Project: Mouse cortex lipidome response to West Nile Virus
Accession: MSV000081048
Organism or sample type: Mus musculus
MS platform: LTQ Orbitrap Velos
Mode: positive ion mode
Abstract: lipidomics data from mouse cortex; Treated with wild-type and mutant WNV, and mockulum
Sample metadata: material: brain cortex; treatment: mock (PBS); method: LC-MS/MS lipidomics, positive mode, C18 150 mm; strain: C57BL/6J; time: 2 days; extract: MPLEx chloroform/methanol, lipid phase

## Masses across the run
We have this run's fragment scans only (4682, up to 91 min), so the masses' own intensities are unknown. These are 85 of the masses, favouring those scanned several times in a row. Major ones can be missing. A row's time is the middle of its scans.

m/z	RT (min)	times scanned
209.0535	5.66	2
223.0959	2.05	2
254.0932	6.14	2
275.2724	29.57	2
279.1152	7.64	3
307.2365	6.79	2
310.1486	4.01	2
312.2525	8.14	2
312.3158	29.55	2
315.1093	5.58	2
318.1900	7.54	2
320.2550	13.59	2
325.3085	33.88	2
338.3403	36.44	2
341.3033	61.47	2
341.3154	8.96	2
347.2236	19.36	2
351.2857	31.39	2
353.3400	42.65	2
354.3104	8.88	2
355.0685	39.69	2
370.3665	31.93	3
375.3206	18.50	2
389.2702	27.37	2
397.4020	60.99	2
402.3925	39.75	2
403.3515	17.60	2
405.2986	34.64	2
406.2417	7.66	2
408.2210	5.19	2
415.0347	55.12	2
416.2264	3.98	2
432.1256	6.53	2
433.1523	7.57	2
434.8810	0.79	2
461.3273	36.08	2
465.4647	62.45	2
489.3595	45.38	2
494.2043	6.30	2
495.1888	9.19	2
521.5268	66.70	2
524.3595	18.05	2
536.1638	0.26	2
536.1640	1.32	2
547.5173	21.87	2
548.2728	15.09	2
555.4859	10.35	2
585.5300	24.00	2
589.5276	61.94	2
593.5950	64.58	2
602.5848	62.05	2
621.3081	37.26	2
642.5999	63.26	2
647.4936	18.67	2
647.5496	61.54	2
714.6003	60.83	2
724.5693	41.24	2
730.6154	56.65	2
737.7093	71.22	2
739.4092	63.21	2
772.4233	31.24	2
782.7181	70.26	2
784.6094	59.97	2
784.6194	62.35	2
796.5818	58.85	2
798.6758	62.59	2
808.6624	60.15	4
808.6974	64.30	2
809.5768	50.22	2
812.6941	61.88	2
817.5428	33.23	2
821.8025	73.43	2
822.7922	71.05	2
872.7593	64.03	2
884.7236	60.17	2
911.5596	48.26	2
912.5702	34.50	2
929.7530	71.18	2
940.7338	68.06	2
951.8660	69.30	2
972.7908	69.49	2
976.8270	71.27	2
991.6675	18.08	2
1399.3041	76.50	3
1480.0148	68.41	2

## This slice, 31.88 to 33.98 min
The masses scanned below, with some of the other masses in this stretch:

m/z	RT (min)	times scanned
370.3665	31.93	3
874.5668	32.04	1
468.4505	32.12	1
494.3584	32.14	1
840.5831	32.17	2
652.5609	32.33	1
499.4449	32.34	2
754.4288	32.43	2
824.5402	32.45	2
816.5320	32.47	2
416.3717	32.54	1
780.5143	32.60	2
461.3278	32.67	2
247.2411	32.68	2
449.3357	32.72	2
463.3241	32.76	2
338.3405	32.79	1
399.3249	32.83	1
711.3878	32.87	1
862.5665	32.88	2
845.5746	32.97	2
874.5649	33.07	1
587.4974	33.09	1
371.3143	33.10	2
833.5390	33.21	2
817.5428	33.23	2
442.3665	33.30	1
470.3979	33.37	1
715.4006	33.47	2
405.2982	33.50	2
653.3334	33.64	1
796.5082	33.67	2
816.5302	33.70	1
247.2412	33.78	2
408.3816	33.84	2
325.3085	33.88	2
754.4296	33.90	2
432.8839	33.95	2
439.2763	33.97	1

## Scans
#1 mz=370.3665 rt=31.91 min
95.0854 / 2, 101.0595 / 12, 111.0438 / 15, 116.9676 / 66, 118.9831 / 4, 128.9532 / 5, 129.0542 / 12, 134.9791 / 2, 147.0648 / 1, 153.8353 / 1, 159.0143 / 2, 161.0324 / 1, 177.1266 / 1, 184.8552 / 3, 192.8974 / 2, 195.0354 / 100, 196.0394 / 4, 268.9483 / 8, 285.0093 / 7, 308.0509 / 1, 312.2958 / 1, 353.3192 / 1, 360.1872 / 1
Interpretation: Ion formula probably C23H48NO2+. A better scan would help confirm this. Much of the strong signal is not assigned to this ion.

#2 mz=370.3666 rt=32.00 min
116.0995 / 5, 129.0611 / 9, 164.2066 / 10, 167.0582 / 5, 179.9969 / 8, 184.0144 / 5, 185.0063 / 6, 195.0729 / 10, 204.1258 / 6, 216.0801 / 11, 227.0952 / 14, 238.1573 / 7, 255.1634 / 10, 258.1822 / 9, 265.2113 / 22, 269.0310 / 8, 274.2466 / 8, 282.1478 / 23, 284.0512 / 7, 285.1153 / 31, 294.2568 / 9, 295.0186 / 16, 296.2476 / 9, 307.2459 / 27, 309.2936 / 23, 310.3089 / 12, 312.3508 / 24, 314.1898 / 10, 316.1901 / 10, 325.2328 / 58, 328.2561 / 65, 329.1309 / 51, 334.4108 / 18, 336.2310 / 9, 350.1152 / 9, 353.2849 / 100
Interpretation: Ion formula probably C23H48NO2+. Much of the strong signal is not assigned to this ion.

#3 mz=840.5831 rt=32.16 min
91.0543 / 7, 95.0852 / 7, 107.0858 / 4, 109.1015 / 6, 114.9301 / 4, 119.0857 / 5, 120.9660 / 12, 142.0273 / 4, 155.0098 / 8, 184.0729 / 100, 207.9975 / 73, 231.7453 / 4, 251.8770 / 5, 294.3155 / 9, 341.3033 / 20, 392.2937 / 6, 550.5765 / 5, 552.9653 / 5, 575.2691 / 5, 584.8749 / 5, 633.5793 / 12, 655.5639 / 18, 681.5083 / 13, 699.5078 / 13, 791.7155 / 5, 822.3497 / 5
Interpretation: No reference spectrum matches. No confident formula. Low-mass fragments fit 119.0857 C9H11+, 109.1015 C8H13+, 95.0852 C7H11+, 91.0543 C7H7+.

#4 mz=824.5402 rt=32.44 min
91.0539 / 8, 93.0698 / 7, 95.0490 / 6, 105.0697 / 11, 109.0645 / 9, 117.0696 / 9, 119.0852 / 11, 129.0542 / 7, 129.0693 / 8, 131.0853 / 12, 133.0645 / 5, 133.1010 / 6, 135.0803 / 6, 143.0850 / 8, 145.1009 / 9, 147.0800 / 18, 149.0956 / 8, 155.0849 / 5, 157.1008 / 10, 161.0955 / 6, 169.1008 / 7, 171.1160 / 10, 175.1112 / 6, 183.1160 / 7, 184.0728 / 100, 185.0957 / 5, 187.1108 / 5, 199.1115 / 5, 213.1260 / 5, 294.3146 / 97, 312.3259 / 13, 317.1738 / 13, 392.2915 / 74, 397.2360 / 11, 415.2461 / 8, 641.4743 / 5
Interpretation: Fragment formulas: 294.3146 C20H40N+, 184.0728 C5H15NO4P+. Ion formula C45H79NO10P+; adduct and structure open.

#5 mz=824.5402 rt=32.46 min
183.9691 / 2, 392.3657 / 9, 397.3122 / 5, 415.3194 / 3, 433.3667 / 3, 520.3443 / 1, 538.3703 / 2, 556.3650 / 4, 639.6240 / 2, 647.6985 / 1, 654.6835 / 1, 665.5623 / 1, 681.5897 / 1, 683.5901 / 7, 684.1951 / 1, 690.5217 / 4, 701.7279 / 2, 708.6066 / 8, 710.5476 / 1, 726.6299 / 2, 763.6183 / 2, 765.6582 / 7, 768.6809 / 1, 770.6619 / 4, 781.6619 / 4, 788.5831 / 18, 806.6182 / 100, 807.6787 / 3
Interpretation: Ion formula C45H79NO10P+; adduct and structure open. A better scan would help confirm this. Much of the strong signal is not assigned to this ion.

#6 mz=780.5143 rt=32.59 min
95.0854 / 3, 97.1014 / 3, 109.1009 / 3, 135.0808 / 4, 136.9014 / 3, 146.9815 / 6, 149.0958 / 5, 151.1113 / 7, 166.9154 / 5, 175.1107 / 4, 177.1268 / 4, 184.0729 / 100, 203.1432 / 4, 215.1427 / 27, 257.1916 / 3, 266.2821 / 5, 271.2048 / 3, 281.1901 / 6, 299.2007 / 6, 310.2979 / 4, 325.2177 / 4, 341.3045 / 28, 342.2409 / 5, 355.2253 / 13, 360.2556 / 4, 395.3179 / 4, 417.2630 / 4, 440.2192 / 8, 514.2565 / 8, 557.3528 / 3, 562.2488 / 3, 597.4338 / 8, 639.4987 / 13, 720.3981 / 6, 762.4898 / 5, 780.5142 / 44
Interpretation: Ion formula probably C43H75NO9P+.

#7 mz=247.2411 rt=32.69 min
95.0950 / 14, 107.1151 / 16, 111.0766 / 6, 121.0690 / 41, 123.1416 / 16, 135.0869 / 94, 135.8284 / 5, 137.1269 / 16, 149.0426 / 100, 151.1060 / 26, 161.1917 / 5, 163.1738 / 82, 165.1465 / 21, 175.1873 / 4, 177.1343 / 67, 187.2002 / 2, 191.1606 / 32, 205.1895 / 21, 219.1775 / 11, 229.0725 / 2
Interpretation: Ion formula C18H31+; adduct and structure open. A better scan would help confirm this. Much of the strong signal is not assigned to this ion.

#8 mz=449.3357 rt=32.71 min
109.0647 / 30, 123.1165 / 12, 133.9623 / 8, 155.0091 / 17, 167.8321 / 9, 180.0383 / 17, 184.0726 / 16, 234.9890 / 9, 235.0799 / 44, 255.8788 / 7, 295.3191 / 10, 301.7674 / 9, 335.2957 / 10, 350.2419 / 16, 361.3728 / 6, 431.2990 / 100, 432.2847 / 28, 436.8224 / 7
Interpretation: Ion formula probably C26H45N2O4+. A better scan would help confirm this.

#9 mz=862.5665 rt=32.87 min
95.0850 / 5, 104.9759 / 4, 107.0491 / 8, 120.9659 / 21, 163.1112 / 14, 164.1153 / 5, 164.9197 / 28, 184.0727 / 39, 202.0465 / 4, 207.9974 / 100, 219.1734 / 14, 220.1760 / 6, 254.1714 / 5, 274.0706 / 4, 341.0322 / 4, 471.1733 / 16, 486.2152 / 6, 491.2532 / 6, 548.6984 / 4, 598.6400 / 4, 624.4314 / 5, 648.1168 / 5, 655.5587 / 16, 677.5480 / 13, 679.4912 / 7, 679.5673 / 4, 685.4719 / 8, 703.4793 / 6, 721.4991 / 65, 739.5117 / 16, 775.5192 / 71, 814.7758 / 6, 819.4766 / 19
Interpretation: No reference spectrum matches. No confident formula. Low-mass fragments fit 163.1112 C11H15O+, 107.0491 C7H7O+.

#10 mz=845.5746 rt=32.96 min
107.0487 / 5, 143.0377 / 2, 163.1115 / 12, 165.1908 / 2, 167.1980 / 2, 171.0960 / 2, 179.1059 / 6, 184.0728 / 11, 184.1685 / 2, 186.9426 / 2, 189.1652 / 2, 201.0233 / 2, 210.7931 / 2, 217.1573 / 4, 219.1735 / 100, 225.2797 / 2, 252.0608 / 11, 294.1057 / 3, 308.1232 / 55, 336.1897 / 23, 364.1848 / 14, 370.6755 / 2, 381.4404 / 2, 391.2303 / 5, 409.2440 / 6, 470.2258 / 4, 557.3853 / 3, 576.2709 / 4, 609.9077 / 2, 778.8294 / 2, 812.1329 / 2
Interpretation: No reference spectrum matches. No confident formula. Low-mass fragments fit 163.1115 C11H15O+, 107.0487 C7H7O+.

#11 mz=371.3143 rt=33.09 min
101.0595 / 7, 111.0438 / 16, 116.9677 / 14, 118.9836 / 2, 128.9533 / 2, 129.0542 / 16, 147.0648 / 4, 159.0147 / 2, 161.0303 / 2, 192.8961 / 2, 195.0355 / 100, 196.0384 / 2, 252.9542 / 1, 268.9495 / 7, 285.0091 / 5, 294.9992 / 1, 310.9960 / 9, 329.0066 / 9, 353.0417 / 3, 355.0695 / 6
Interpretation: Assigned product ions: 147.0648 C6H11O4+, 129.0542 C6H9O3+, 111.0438 C6H7O2+, 101.0595 C5H9O2+. Ion formula C22H43O4+; adduct and structure open. Much of the strong signal is not assigned to this ion.

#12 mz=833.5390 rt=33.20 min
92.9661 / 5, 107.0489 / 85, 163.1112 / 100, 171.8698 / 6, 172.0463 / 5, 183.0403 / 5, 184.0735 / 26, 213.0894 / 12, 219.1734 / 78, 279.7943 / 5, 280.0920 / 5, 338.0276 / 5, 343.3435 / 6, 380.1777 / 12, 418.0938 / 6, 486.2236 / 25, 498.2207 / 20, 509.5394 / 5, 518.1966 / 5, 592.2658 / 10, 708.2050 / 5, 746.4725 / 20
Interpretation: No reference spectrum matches. No confident formula. Low-mass fragments fit 163.1112 C11H15O+, 107.0489 C7H7O+.

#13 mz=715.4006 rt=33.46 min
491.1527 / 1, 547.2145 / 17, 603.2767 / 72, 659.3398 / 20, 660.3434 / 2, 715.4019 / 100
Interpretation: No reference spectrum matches. Ranked ion formulas (unconfirmed): C33H64O14P+ 0.27; C38H60NaO11+ 0.10; C40H59O11+ 0.09. Mass differences fit C4H8 to 659.3398.

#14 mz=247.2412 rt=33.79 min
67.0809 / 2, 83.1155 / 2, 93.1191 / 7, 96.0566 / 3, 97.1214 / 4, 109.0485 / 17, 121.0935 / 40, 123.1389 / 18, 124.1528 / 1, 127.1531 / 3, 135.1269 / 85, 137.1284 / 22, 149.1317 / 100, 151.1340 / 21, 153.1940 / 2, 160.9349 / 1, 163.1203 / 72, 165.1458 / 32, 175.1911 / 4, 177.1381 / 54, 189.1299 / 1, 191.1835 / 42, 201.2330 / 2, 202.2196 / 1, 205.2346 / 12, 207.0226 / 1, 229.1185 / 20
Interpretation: Ion formula probably C18H31+. Much of the strong signal is not assigned to this ion.

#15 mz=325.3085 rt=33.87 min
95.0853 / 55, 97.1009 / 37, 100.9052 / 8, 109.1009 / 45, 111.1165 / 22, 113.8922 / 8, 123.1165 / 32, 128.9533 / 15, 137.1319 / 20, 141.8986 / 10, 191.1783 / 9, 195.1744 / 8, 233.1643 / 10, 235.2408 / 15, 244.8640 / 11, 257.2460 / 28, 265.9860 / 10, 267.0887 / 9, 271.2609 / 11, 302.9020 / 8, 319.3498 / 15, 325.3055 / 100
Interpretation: Assigned product ions: 123.1165 C9H15+, 109.1009 C8H13+, 97.1009 C7H13+, 95.0853 C7H11+. Ion formula probably C21H41O2+.

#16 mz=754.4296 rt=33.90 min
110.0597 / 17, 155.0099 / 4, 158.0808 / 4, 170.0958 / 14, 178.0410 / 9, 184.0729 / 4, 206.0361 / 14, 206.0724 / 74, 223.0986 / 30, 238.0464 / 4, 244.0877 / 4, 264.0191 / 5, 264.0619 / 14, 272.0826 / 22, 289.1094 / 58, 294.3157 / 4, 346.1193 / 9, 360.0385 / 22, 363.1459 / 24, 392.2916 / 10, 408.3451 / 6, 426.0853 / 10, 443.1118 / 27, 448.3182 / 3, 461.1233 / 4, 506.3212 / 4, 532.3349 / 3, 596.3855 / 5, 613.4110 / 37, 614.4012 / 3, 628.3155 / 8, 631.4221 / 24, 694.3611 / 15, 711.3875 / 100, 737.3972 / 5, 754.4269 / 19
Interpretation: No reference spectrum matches. No confident formula. Mass differences fit C2H8NO4P to 613.4110. Low-mass fragments fit 170.0958 C12H12N+, 110.0597 C6H8NO+.

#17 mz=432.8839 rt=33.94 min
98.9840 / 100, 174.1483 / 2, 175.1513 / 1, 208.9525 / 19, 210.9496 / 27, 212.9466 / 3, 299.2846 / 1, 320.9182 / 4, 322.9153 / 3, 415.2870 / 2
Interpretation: Reads as inorganic or metal-containing ion.

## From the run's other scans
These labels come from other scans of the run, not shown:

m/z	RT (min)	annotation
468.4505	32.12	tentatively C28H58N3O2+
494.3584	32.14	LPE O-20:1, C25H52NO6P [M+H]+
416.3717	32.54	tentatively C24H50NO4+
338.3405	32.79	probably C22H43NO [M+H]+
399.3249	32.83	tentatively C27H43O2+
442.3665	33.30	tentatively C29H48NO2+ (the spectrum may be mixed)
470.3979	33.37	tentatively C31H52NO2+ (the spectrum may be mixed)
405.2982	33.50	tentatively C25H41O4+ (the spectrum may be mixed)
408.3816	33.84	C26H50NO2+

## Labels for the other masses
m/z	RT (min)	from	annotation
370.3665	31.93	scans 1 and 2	tentatively C23H48NO2+ (the spectrum may be mixed)
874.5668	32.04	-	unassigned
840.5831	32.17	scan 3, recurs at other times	unassigned (perhaps background, or a peak's tail)
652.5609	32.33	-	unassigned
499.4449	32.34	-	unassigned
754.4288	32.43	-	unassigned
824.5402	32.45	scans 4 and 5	C45H79NO10P+
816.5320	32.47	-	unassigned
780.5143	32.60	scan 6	tentatively C43H75NO9P+
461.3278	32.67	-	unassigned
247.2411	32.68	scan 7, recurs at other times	probably C18H31+ (the spectrum may be mixed) (perhaps background, or a peak's tail)
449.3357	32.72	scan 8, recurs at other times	tentatively C26H45N2O4+ (perhaps background, or a peak's tail)
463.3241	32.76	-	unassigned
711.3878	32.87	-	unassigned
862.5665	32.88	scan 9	unassigned
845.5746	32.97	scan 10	unassigned
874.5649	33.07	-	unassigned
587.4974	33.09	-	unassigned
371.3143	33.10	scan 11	probably C22H43O4+ (the spectrum may be mixed)
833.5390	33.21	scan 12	unassigned
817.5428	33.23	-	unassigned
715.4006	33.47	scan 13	unassigned
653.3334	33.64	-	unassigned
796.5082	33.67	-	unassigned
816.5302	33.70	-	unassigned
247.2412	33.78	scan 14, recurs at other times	tentatively C18H31+ (the spectrum may be mixed) (perhaps background, or a peak's tail)
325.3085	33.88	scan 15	tentatively C21H41O2+
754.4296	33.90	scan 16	unassigned
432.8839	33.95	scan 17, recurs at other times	probably an inorganic or metal-containing ion (perhaps background, or a peak's tail)
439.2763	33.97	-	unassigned